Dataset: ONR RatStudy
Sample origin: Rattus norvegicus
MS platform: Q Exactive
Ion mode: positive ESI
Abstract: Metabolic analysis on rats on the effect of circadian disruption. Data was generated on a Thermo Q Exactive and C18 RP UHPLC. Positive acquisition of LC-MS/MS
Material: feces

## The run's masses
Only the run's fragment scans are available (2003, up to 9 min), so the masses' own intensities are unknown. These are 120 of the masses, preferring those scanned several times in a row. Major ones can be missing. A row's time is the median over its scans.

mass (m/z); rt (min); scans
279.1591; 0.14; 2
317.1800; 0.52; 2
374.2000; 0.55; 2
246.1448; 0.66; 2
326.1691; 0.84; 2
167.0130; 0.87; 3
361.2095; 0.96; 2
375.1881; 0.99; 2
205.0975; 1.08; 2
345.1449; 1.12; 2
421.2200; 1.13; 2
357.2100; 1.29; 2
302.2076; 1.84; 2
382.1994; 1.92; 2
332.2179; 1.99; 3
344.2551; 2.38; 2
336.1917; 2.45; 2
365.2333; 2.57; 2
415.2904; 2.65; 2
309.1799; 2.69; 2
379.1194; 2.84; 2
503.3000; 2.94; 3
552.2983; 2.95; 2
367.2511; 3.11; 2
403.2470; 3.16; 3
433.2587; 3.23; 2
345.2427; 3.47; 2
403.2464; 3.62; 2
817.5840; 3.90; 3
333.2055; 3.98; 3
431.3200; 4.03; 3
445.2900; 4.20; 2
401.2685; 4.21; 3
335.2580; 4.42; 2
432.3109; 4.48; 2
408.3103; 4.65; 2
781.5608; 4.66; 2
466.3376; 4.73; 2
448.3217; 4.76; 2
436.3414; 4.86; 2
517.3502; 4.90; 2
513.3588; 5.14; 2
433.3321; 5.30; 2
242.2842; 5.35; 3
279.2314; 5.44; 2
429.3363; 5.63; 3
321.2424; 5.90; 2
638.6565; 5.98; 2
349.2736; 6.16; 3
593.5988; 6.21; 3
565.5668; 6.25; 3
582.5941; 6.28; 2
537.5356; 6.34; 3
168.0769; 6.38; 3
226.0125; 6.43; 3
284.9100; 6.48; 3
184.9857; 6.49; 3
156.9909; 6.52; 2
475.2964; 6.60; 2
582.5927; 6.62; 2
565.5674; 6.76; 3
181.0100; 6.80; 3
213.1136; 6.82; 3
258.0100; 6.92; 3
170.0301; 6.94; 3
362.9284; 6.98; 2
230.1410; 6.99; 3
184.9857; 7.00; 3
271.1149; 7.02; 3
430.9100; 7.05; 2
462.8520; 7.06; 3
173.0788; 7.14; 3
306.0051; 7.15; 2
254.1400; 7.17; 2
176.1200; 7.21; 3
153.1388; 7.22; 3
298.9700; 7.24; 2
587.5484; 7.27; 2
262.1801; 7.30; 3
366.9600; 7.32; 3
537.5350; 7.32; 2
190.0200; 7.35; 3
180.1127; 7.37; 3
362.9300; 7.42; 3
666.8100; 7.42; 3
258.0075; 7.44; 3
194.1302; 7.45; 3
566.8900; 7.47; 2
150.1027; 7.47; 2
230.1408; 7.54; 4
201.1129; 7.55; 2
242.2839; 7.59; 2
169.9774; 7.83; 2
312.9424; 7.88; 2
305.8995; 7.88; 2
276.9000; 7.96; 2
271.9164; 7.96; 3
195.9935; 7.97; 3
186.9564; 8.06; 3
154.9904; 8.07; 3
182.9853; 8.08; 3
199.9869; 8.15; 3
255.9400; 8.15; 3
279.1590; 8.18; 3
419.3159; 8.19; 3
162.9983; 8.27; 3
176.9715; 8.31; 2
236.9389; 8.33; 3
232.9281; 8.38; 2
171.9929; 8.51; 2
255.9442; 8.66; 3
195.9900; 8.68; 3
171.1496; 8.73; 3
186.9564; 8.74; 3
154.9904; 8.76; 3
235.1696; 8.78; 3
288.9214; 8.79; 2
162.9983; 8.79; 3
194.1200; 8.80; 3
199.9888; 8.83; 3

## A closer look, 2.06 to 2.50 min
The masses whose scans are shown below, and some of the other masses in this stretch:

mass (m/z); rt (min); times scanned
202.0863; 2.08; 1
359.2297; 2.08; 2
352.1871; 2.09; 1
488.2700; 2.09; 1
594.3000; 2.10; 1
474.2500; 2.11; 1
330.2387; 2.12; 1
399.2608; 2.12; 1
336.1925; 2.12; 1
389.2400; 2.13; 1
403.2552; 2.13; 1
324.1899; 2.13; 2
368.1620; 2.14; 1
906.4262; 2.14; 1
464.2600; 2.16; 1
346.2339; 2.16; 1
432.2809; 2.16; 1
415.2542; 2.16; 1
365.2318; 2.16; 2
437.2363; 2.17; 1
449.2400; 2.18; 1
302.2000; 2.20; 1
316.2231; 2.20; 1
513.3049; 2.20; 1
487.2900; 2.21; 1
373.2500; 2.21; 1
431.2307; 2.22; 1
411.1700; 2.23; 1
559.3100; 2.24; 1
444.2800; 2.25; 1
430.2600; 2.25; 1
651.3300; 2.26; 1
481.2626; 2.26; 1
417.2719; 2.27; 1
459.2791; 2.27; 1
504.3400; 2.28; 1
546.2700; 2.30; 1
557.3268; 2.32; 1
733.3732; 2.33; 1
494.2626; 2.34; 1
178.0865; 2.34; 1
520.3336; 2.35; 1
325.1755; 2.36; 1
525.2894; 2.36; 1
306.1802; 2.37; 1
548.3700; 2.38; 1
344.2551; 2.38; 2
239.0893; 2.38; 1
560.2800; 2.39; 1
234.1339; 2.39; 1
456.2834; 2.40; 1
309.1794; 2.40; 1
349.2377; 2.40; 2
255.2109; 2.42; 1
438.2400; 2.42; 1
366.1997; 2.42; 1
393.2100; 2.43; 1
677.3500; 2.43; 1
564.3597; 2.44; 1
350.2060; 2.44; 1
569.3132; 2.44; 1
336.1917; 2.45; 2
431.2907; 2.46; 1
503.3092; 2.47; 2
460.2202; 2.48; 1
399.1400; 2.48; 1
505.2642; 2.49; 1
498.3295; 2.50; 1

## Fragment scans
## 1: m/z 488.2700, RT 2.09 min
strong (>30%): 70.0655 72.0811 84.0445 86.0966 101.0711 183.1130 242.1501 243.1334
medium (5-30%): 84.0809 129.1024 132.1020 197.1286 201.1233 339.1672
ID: Likely formula C21H37N5O8 ([M+H]+, ion C21H38N5O8+). Estimated probability 0.94.
Peaks: 339.1672 C15H23N4O5+ | 243.1334 C11H19N2O4+ | 242.1501 C11H20N3O3+ | 201.1233 C9H17N2O3+ | 197.1286 C10H17N2O2+ | 183.1130 C9H15N2O2+ | 132.1020 C6H14NO2+ | 129.1024 C6H13N2O+ | 101.0711 C4H9N2O+ | 86.0966 C5H12N+ | 84.0809 C5H10N+ | 84.0445 C4H6NO+ | 72.0811 C4H10N+ | 70.0655 C4H8N+

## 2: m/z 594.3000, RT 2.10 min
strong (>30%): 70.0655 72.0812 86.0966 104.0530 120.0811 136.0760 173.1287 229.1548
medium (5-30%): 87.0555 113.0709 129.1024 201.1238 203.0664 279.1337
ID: Fragments with one fitting formula: 120.0811 C8H10N+, 113.0709 C5H9N2O+, 87.0555 C3H7N2O+, 86.0966 C5H12N+, 72.0812 C4H10N+, 70.0655 C4H8N+. Often a marker: 120.0811 (phenylalanine immonium), 86.0966 (leucine or isoleucine immonium), 70.0655 (proline immonium); isomers are possible.

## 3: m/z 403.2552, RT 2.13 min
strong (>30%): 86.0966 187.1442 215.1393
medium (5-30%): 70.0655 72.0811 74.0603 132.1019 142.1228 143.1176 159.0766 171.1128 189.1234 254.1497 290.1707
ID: Likely formula C18H34N4O6 ([M+H]+, ion C18H35N4O6+). Estimated probability 0.99. Likely class: Polypeptides.
Peaks: 290.1707 C12H24N3O5+ | 254.1497 C12H20N3O3+ | 215.1393 C10H19N2O3+ | 189.1234 C8H17N2O3+ | 187.1442 C9H19N2O2+ | 171.1128 C8H15N2O2+ | 159.0766 C6H11N2O3+ | 143.1176 C7H15N2O+ | 142.1228 C8H16NO+ | 132.1019 C6H14NO2+ | 86.0966 C5H12N+ | 74.0603 C3H8NO+ | 72.0811 C4H10N+ | 70.0655 C4H8N+

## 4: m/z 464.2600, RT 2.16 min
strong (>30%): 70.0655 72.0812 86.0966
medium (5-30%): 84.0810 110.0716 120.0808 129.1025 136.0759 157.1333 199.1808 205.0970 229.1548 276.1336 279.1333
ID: Fragments with one fitting formula: 120.0808 C8H10N+, 86.0966 C5H12N+, 84.0810 C5H10N+, 72.0812 C4H10N+, 70.0655 C4H8N+. Often a marker: 120.0808 (phenylalanine immonium), 86.0966 (leucine or isoleucine immonium), 70.0655 (proline immonium); isomers are possible.

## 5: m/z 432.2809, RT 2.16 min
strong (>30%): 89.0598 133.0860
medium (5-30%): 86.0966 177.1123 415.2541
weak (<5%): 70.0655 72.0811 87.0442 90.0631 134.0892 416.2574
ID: [M+NH4]+ of C18H38O10, probably Nonaethylene glycol, OCCOCCOCCOCCOCCOCCOCCOCCOCCO. Estimated probability 0.86. Likely class: Organooxygen compounds.
Peaks: 415.2541 C18H39O10+ loss of NH3 | 177.1123 C8H17O4+ | 133.0860 C6H13O3+ | 89.0598 C4H9O2+ | 87.0442 C4H7O2+
Chance of each structure for C18H38O10 [M+NH4]+: Nonaethylene glycol, OCCOCCOCCOCCOCCOCCOCCOCCOCCO (0.86) | other (0.14)

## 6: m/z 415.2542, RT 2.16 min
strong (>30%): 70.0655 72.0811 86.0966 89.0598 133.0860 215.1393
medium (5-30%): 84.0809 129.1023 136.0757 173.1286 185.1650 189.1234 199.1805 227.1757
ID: Appears at about the same time as scan 5, and the two masses fit one molecule, C18H38O10, as [M+NH4]+ there and [M+H]+ here. Going by this scan only: Likely formula C19H34N4O6 ([M+H]+, ion C19H35N4O6+). Estimated probability 0.95.
Peaks: 227.1757 C12H23N2O2+ | 215.1393 C10H19N2O3+ | 199.1805 C11H23N2O+ | 189.1234 C8H17N2O3+ | 185.1650 C10H21N2O+ | 173.1286 C8H17N2O2+ | 136.0757 C8H10NO+ | 133.0860 C6H13O3+ | 129.1023 C6H13N2O+ | 89.0598 C4H9O2+ | 86.0966 C5H12N+ | 84.0809 C5H10N+ | 72.0811 C4H10N+ | 70.0655 C4H8N+

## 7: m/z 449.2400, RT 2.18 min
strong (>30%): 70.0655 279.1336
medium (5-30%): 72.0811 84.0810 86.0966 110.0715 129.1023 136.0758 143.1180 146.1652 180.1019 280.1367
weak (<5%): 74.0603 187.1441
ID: Likely formula C22H32N4O6 ([M+H]+, ion C22H33N4O6+). Estimated probability 0.95. Likely class: Polypeptides.
Peaks: 279.1336 C14H19N2O4+ | 187.1441 C9H19N2O2+ | 180.1019 C10H14NO2+ | 146.1652 C7H20N3+ | 143.1180 C7H15N2O+ | 136.0758 C8H10NO+ | 129.1023 C6H13N2O+ | 110.0715 C5H8N3+ | 86.0966 C5H12N+ | 84.0810 C5H10N+ | 74.0603 C3H8NO+ | 72.0811 C4H10N+ | 70.0655 C4H8N+

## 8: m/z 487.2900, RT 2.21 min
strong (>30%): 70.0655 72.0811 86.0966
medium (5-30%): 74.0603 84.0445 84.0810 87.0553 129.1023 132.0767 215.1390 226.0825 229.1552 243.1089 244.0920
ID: Fragments with one fitting formula: 87.0553 C3H7N2O+, 86.0966 C5H12N+, 84.0810 C5H10N+, 84.0445 C4H6NO+, 74.0603 C3H8NO+, 72.0811 C4H10N+, 70.0655 C4H8N+. Often a marker: 86.0966 (leucine or isoleucine immonium), 84.0810 (lysine or pipecolate immonium), 70.0655 (proline immonium); isomers are possible.

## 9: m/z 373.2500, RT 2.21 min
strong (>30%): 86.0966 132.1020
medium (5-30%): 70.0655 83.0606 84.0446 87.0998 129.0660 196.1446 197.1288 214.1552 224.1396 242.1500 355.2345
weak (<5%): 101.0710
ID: Tentative composition C22H33N2O3+. Estimated probability 0.63.
Peaks: 197.1288 C10H17N2O2+ | 132.1020 C6H14NO2+ | 129.0660 C5H9N2O2+ | 101.0710 C4H9N2O+ | 86.0966 C5H12N+ | 84.0446 C4H6NO+ | 83.0606 C4H7N2+ | 70.0655 C4H8N+

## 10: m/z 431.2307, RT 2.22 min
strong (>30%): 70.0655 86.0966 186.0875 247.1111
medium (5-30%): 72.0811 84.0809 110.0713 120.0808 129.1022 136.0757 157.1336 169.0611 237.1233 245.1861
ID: Tentative composition C22H31N4O5+. Another ion of the same compound would help confirm this. Estimated probability 0.67.
Peaks: 245.1861 C12H25N2O3+ | 237.1233 C12H17N2O3+ | 186.0875 C7H12N3O3+ | 169.0611 C7H9N2O3+ | 157.1336 C8H17N2O+ | 136.0757 C8H10NO+ | 129.1022 C6H13N2O+ | 120.0808 C8H10N+ | 110.0713 C5H8N3+ | 86.0966 C5H12N+ | 84.0809 C5H10N+ | 72.0811 C4H10N+ | 70.0655 C4H8N+

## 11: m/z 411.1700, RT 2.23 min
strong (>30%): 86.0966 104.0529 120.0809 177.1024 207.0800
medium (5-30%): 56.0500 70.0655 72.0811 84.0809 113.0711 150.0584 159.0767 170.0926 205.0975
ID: Likely formula C18H26N4O5S ([M+H]+, ion C18H27N4O5S+). Estimated probability 0.99. Likely class: Polypeptides.
Peaks: 205.0975 C11H13N2O2+ | 177.1024 C10H13N2O+ | 170.0926 C7H12N3O2+ | 159.0767 C6H11N2O3+ | 150.0584 C5H12NO2S+ | 120.0809 C8H10N+ | 113.0711 C5H9N2O+ | 104.0529 C4H10NS+ | 86.0966 C5H12N+ | 84.0809 C5H10N+ | 72.0811 C4H10N+ | 70.0655 C4H8N+ | 56.0500 C3H6N+

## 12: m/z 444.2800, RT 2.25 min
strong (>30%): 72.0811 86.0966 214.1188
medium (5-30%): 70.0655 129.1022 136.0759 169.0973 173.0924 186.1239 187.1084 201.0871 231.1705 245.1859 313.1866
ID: Likely formula C20H37N5O6 ([M+H]+, ion C20H38N5O6+). Estimated probability 0.97.
Peaks: 313.1866 C14H25N4O4+ | 245.1859 C12H25N2O3+ | 231.1705 C11H23N2O3+ | 214.1188 C9H16N3O3+ | 201.0871 C8H13N2O4+ | 187.1084 C8H15N2O3+ | 186.1239 C8H16N3O2+ | 173.0924 C7H13N2O3+ | 169.0973 C8H13N2O2+ | 136.0759 C8H10NO+ | 129.1022 C6H13N2O+ | 86.0966 C5H12N+ | 72.0811 C4H10N+ | 70.0655 C4H8N+

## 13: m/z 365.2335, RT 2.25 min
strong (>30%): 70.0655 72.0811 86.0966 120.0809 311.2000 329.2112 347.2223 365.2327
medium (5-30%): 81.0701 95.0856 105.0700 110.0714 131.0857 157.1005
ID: Losses from the precursor: H2O to 347.2223, 2 H2O to 329.2112. Fragments with one fitting formula: 131.0857 C10H11+, 120.0809 C8H10N+, 105.0700 C8H9+, 95.0856 C7H11+, 86.0966 C5H12N+, 81.0701 C6H9+, 72.0811 C4H10N+, 70.0655 C4H8N+. Often a marker: 120.0809 (phenylalanine immonium), 86.0966 (leucine or isoleucine immonium), 70.0655 (proline immonium); isomers are possible.

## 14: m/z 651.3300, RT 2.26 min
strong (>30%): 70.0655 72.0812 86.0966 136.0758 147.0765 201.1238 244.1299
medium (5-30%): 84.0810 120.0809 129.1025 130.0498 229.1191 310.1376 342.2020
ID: Fragments with one fitting formula: 147.0765 C5H11N2O3+, 130.0498 C5H8NO3+, 120.0809 C8H10N+, 86.0966 C5H12N+, 84.0810 C5H10N+, 72.0812 C4H10N+, 70.0655 C4H8N+. Often a marker: 120.0809 (phenylalanine immonium), 86.0966 (leucine or isoleucine immonium), 84.0810 (lysine or pipecolate immonium); isomers are possible.

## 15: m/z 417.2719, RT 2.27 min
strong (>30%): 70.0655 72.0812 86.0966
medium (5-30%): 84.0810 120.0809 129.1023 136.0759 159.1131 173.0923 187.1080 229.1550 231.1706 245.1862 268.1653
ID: Likely formula C19H36N4O6 ([M+H]+, ion C19H37N4O6+). Estimated probability 0.94. Likely class: Polypeptides.
Peaks: 268.1653 C13H22N3O3+ | 245.1862 C12H25N2O3+ | 231.1706 C11H23N2O3+ | 229.1550 C11H21N2O3+ | 187.1080 C8H15N2O3+ | 173.0923 C7H13N2O3+ | 159.1131 C7H15N2O2+ | 136.0759 C8H10NO+ | 129.1023 C6H13N2O+ | 120.0809 C8H10N+ | 86.0966 C5H12N+ | 84.0810 C5H10N+ | 72.0812 C4H10N+ | 70.0655 C4H8N+
Chance of each structure for C19H36N4O6 [M+H]+: CCC(C)C(NC(=O)C(CC(C)C)NC(=O)C(NC(=O)C(C)N)C(C)O)C(=O)O (in silico) (0.07) | CCC(C)C(NC(=O)C(NC(=O)C(C)N)C(C)O)C(=O)NC(CC(C)C)C(=O)O (in silico) (0.04) | CCC(C)C(NC(=O)C(NC(=O)C(NC(=O)C(C)N)C(C)O)C(C)CC)C(=O)O (in silico) (0.03) | other (0.86)

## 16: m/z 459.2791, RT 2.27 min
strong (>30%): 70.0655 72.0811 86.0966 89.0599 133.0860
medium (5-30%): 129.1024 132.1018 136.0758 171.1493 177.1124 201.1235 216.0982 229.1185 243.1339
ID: Likely formula C21H38N4O7 ([M+H]+, ion C21H39N4O7+). Estimated probability 0.92.
Peaks: 243.1339 C11H19N2O4+ | 229.1185 C10H17N2O4+ | 216.0982 C8H14N3O4+ | 201.1235 C9H17N2O3+ | 177.1124 C8H17O4+ | 171.1493 C9H19N2O+ | 136.0758 C8H10NO+ | 133.0860 C6H13O3+ | 132.1018 C6H14NO2+ | 129.1024 C6H13N2O+ | 89.0599 C4H9O2+ | 86.0966 C5H12N+ | 72.0811 C4H10N+ | 70.0655 C4H8N+

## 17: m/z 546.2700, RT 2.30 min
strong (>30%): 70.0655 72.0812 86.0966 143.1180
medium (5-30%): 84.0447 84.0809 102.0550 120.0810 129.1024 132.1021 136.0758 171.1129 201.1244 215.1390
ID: Fragments with one fitting formula: 120.0810 C8H10N+, 102.0550 C4H8NO2+, 86.0966 C5H12N+, 84.0809 C5H10N+, 84.0447 C4H6NO+, 72.0812 C4H10N+, 70.0655 C4H8N+. Often a marker: 86.0966 (leucine or isoleucine immonium), 70.0655 (proline immonium); isomers are possible.

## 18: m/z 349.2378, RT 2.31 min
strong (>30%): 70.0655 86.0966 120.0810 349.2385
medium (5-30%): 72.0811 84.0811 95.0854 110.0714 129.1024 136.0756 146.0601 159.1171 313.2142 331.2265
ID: Losses from the precursor: H2O to 331.2265. Fragments with one fitting formula: 159.1171 C12H15+, 120.0810 C8H10N+, 95.0854 C7H11+, 86.0966 C5H12N+, 84.0811 C5H10N+, 72.0811 C4H10N+, 70.0655 C4H8N+. Often a marker: 120.0810 (phenylalanine immonium), 86.0966 (leucine or isoleucine immonium), 84.0811 (lysine or pipecolate immonium); isomers are possible.

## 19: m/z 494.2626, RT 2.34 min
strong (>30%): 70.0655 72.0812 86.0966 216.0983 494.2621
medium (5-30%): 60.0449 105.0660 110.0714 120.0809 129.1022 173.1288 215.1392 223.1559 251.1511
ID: Fragments with one fitting formula: 120.0809 C8H10N+, 86.0966 C5H12N+, 72.0812 C4H10N+, 70.0655 C4H8N+, 60.0449 C2H6NO+. Often a marker: 120.0809 (phenylalanine immonium), 86.0966 (leucine or isoleucine immonium), 70.0655 (proline immonium); isomers are possible.

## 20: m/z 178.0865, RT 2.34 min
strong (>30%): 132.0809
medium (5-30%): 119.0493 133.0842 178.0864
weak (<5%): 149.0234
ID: Likely formula C10H11NO2 ([M+H]+, ion C10H12NO2+). Estimated probability 0.94.
Peaks: 178.0864 C10H12NO2+ (precursor) | 132.0809 C9H10N+ loss of CH2O2 | 119.0493 C8H7O+ loss of C2H5NO
Chance of each structure for C10H11NO2 [M+H]+: 1,2,3,4-Tetrahydroisoquinoline-3-carboxylic acid, O=C(O)C1Cc2ccccc2CN1 (0.12) | O=C(O)C1NCCc2ccccc21 (0.03) | other (0.85)

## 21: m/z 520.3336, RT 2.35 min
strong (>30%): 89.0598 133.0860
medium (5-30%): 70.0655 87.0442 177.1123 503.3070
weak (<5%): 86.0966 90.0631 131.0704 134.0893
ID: Ion formula C22H50NO12+; adduct and structure open. Estimated probability 0.98. Likely class: Organooxygen compounds.
Peaks: 503.3070 C22H47O12+ loss of NH3 | 177.1123 C8H17O4+ | 133.0860 C6H13O3+ | 89.0598 C4H9O2+ | 87.0442 C4H7O2+

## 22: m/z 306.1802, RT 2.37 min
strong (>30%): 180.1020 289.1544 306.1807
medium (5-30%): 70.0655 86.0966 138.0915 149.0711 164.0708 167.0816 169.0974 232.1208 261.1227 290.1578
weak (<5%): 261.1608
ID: Ion formula C16H24N3O3+; adduct and structure open. Estimated probability 0.98.
Peaks: 306.1807 C16H24N3O3+ (precursor) | 289.1544 C16H21N2O3+ loss of NH3 | 261.1608 C15H21N2O2+ loss of CH3NO | 261.1227 C14H17N2O3+ loss of C2H7N | 232.1208 C13H16N2O2+• | 180.1020 C10H14NO2+ | 169.0974 C8H13N2O2+ | 167.0816 C8H11N2O2+ | 164.0708 C9H10NO2+ | 149.0711 C8H9N2O+ | 138.0915 C8H12NO+ | 86.0966 C5H12N+ | 70.0655 C4H8N+

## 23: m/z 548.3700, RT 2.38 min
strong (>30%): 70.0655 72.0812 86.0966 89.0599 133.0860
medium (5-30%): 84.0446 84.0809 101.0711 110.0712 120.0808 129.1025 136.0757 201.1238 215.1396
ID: Tentative composition C28H55NO7P+. This spectrum alone may not be enough to confirm it. Estimated probability 0.54.
Peaks: 136.0757 C8H10NO+ | 120.0808 C8H10N+ | 86.0966 C5H12N+ | 84.0809 C5H10N+ | 84.0446 C4H6NO+ | 72.0812 C4H10N+ | 70.0655 C4H8N+

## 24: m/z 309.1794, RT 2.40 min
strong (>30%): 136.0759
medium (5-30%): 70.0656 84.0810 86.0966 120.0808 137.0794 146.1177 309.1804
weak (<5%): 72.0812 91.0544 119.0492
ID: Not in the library, but it fragments like H-Tyr-Leu-OH (CC(C)CC(NC(=O)C(N)Cc1ccc(O)cc1)C(=O)O) offset by +14.0157 = +CH2. Likely C16H24N2O4, observed as [M+H]+. Probably one more CH2 (methylated form or homolog); the site is not known. Treat the relationship as a lead only.
Peaks: 309.1804 C16H25N2O4+ (precursor) | 146.1177 C7H16NO2+ | 136.0759 C8H10NO+ | 120.0808 C8H10N+ | 119.0492 C8H7O+ | 91.0544 C7H7+ | 86.0966 C5H12N+ | 84.0810 C5H10N+ | 72.0812 C4H10N+ | 70.0656 C4H8N+

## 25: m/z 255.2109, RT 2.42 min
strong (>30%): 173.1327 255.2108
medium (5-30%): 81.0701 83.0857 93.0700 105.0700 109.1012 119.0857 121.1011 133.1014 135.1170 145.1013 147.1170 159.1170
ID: Fragments with one fitting formula: 173.1327 C13H17+, 159.1170 C12H15+, 147.1170 C11H15+, 145.1013 C11H13+, 135.1170 C10H15+, 133.1014 C10H13+, 121.1011 C9H13+, 119.0857 C9H11+, 109.1012 C8H13+, 105.0700 C8H9+, 93.0700 C7H9+, 83.0857 C6H11+, 81.0701 C6H9+.

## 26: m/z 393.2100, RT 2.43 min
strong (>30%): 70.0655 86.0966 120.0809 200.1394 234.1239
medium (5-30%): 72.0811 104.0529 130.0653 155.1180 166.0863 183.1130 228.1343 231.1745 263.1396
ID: Likely formula C19H28N4O5 ([M+H]+, ion C19H29N4O5+). Estimated probability 0.96. Likely class: Polypeptides.
Peaks: 263.1396 C14H19N2O3+ | 234.1239 C12H16N3O2+ | 231.1745 C16H23O+ | 228.1343 C10H18N3O3+ | 200.1394 C9H18N3O2+ | 183.1130 C9H15N2O2+ | 166.0863 C9H12NO2+ | 155.1180 C8H15N2O+ | 130.0653 C9H8N+ | 120.0809 C8H10N+ | 86.0966 C5H12N+ | 72.0811 C4H10N+ | 70.0655 C4H8N+

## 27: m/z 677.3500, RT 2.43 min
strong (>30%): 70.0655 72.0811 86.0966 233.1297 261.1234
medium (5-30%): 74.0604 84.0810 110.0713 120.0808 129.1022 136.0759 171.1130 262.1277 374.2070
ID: Fragments with one fitting formula: 120.0808 C8H10N+, 86.0966 C5H12N+, 84.0810 C5H10N+, 74.0604 C3H8NO+, 72.0811 C4H10N+, 70.0655 C4H8N+. Often a marker: 120.0808 (phenylalanine immonium), 86.0966 (leucine or isoleucine immonium), 70.0655 (proline immonium); isomers are possible. Tentative formulas, best first: C31H53N2O14+, score 0.09.

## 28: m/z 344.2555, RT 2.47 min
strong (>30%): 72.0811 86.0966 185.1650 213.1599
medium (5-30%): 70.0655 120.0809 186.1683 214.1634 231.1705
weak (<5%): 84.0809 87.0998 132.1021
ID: Likely formula C17H33N3O4 ([M+H]+, ion C17H34N3O4+). Estimated probability 0.99. Likely class: Polypeptides.
Peaks: 231.1705 C11H23N2O3+ | 213.1599 C11H21N2O2+ | 185.1650 C10H21N2O+ | 132.1021 C6H14NO2+ | 120.0809 C8H10N+ | 86.0966 C5H12N+ | 72.0811 C4H10N+ | 70.0655 C4H8N+
Chance of each structure for C17H33N3O4 [M+H]+: Val-Ile-Ile, CCC(C)C(NC(=O)C(NC(=O)C(N)C(C)C)C(C)CC)C(=O)O (0.06) | Val-Ile-Leu, CCC(C)C(NC(=O)C(N)C(C)C)C(=O)NC(CC(C)C)C(=O)O (0.04) | Val-Leu-Ile, CCC(C)C(NC(=O)C(CC(C)C)NC(=O)C(N)C(C)C)C(=O)O (0.03) | other (0.87)

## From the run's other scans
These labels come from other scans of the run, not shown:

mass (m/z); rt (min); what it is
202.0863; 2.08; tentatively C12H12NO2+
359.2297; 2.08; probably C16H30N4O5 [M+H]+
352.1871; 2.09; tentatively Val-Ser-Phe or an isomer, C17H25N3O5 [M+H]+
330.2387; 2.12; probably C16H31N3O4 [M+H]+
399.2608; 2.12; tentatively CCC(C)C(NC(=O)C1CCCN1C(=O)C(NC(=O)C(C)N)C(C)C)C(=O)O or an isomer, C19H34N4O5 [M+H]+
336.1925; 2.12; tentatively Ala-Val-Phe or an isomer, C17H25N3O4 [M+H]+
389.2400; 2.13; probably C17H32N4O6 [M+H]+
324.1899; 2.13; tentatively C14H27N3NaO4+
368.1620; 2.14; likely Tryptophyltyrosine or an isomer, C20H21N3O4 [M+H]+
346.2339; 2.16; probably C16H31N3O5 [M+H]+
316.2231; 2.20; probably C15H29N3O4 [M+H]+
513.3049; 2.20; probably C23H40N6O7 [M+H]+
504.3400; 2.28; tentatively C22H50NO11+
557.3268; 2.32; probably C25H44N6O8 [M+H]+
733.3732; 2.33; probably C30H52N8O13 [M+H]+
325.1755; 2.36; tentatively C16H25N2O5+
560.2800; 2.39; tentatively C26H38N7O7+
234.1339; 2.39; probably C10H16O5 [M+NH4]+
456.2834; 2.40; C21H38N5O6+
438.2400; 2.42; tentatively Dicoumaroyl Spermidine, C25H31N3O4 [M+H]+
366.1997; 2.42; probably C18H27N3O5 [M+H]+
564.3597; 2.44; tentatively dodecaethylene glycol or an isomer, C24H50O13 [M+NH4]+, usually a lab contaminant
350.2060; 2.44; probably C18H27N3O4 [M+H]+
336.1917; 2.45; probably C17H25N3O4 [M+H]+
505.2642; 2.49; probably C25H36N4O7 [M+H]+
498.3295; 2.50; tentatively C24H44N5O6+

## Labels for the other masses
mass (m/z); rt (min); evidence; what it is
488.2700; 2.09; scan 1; probably C21H37N5O8 [M+H]+
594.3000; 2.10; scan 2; not assigned
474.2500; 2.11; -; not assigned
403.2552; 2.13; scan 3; probably C18H34N4O6 [M+H]+
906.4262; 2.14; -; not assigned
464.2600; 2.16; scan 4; not assigned
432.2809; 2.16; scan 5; likely Nonaethylene glycol, C18H38O10 [M+NH4]+, usually a lab contaminant
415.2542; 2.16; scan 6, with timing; probably C19H34N4O6 [M+H]+, though it may just be [M+H]+ of the molecule that gives 432.2809 (likely Nonaethylene glycol), usually a lab contaminant
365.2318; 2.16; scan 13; not assigned
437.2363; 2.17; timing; probably [M+Na]+ of the molecule that gives 432.2809 (likely Nonaethylene glycol), usually a lab contaminant
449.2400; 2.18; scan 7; probably C22H32N4O6 [M+H]+
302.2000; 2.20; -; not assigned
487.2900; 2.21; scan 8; not assigned
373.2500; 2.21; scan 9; tentatively C22H33N2O3+
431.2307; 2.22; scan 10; tentatively C22H31N4O5+
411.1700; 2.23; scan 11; probably C18H26N4O5S [M+H]+
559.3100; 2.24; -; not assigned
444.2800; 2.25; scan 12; probably C20H37N5O6 [M+H]+
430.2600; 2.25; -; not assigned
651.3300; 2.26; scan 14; not assigned
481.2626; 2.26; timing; probably [M+Na]+ of the molecule that gives 459.2791 (C21H38N4O7)
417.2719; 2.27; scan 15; probably C19H36N4O6 [M+H]+
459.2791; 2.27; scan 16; probably C21H38N4O7 [M+H]+
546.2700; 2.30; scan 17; not assigned
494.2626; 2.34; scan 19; not assigned
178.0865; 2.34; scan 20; probably C10H11NO2 [M+H]+
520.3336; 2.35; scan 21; C22H50NO12+, in a PEG-type series, so probably a contaminant
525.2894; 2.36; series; probably an ethoxylated polymer, one of a series with steps of C2H4O
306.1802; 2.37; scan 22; C16H24N3O3+
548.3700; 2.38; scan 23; tentatively C28H55NO7P+
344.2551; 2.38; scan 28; probably C17H33N3O4 [M+H]+
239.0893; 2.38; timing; probably [M+Na]+ of the molecule that gives 234.1339 (C10H16O5)
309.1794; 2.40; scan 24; probably C16H24N2O4 [M+H]+
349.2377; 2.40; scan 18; not assigned
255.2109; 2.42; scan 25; not assigned
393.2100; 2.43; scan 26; probably C19H28N4O5 [M+H]+
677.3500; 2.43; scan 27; not assigned
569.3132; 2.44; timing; probably [M+Na]+ of the molecule that gives 564.3597 (tentatively dodecaethylene glycol or an isomer), usually a lab contaminant
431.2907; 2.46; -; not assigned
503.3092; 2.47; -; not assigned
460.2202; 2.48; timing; probably [M+Na]+ of the molecule that gives 438.2400 (tentatively Dicoumaroyl Spermidine)
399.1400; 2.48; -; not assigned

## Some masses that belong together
- At 2.16 min, 2 masses probably come from one molecule, likely Nonaethylene glycol (C18H38O10), usually a lab contaminant: 432.2809 [M+NH4]+ and 437.2363 [M+Na]+.
- At 2.27 min, 2 masses probably come from one molecule, C21H38N4O7: 459.2791 [M+H]+ and 481.2626 [M+Na]+.
- At 2.39 min, 2 masses probably come from one molecule, C10H16O5: 234.1339 [M+NH4]+ and 239.0893 [M+Na]+.
- At 2.42 min, 2 masses probably come from one molecule, tentatively Dicoumaroyl Spermidine (C25H31N3O4): 438.2400 [M+H]+ and 460.2202 [M+Na]+.
- At 2.44 min, 2 masses probably come from one molecule, tentatively dodecaethylene glycol or an isomer (C24H50O13), usually a lab contaminant: 564.3597 [M+NH4]+ and 569.3132 [M+Na]+.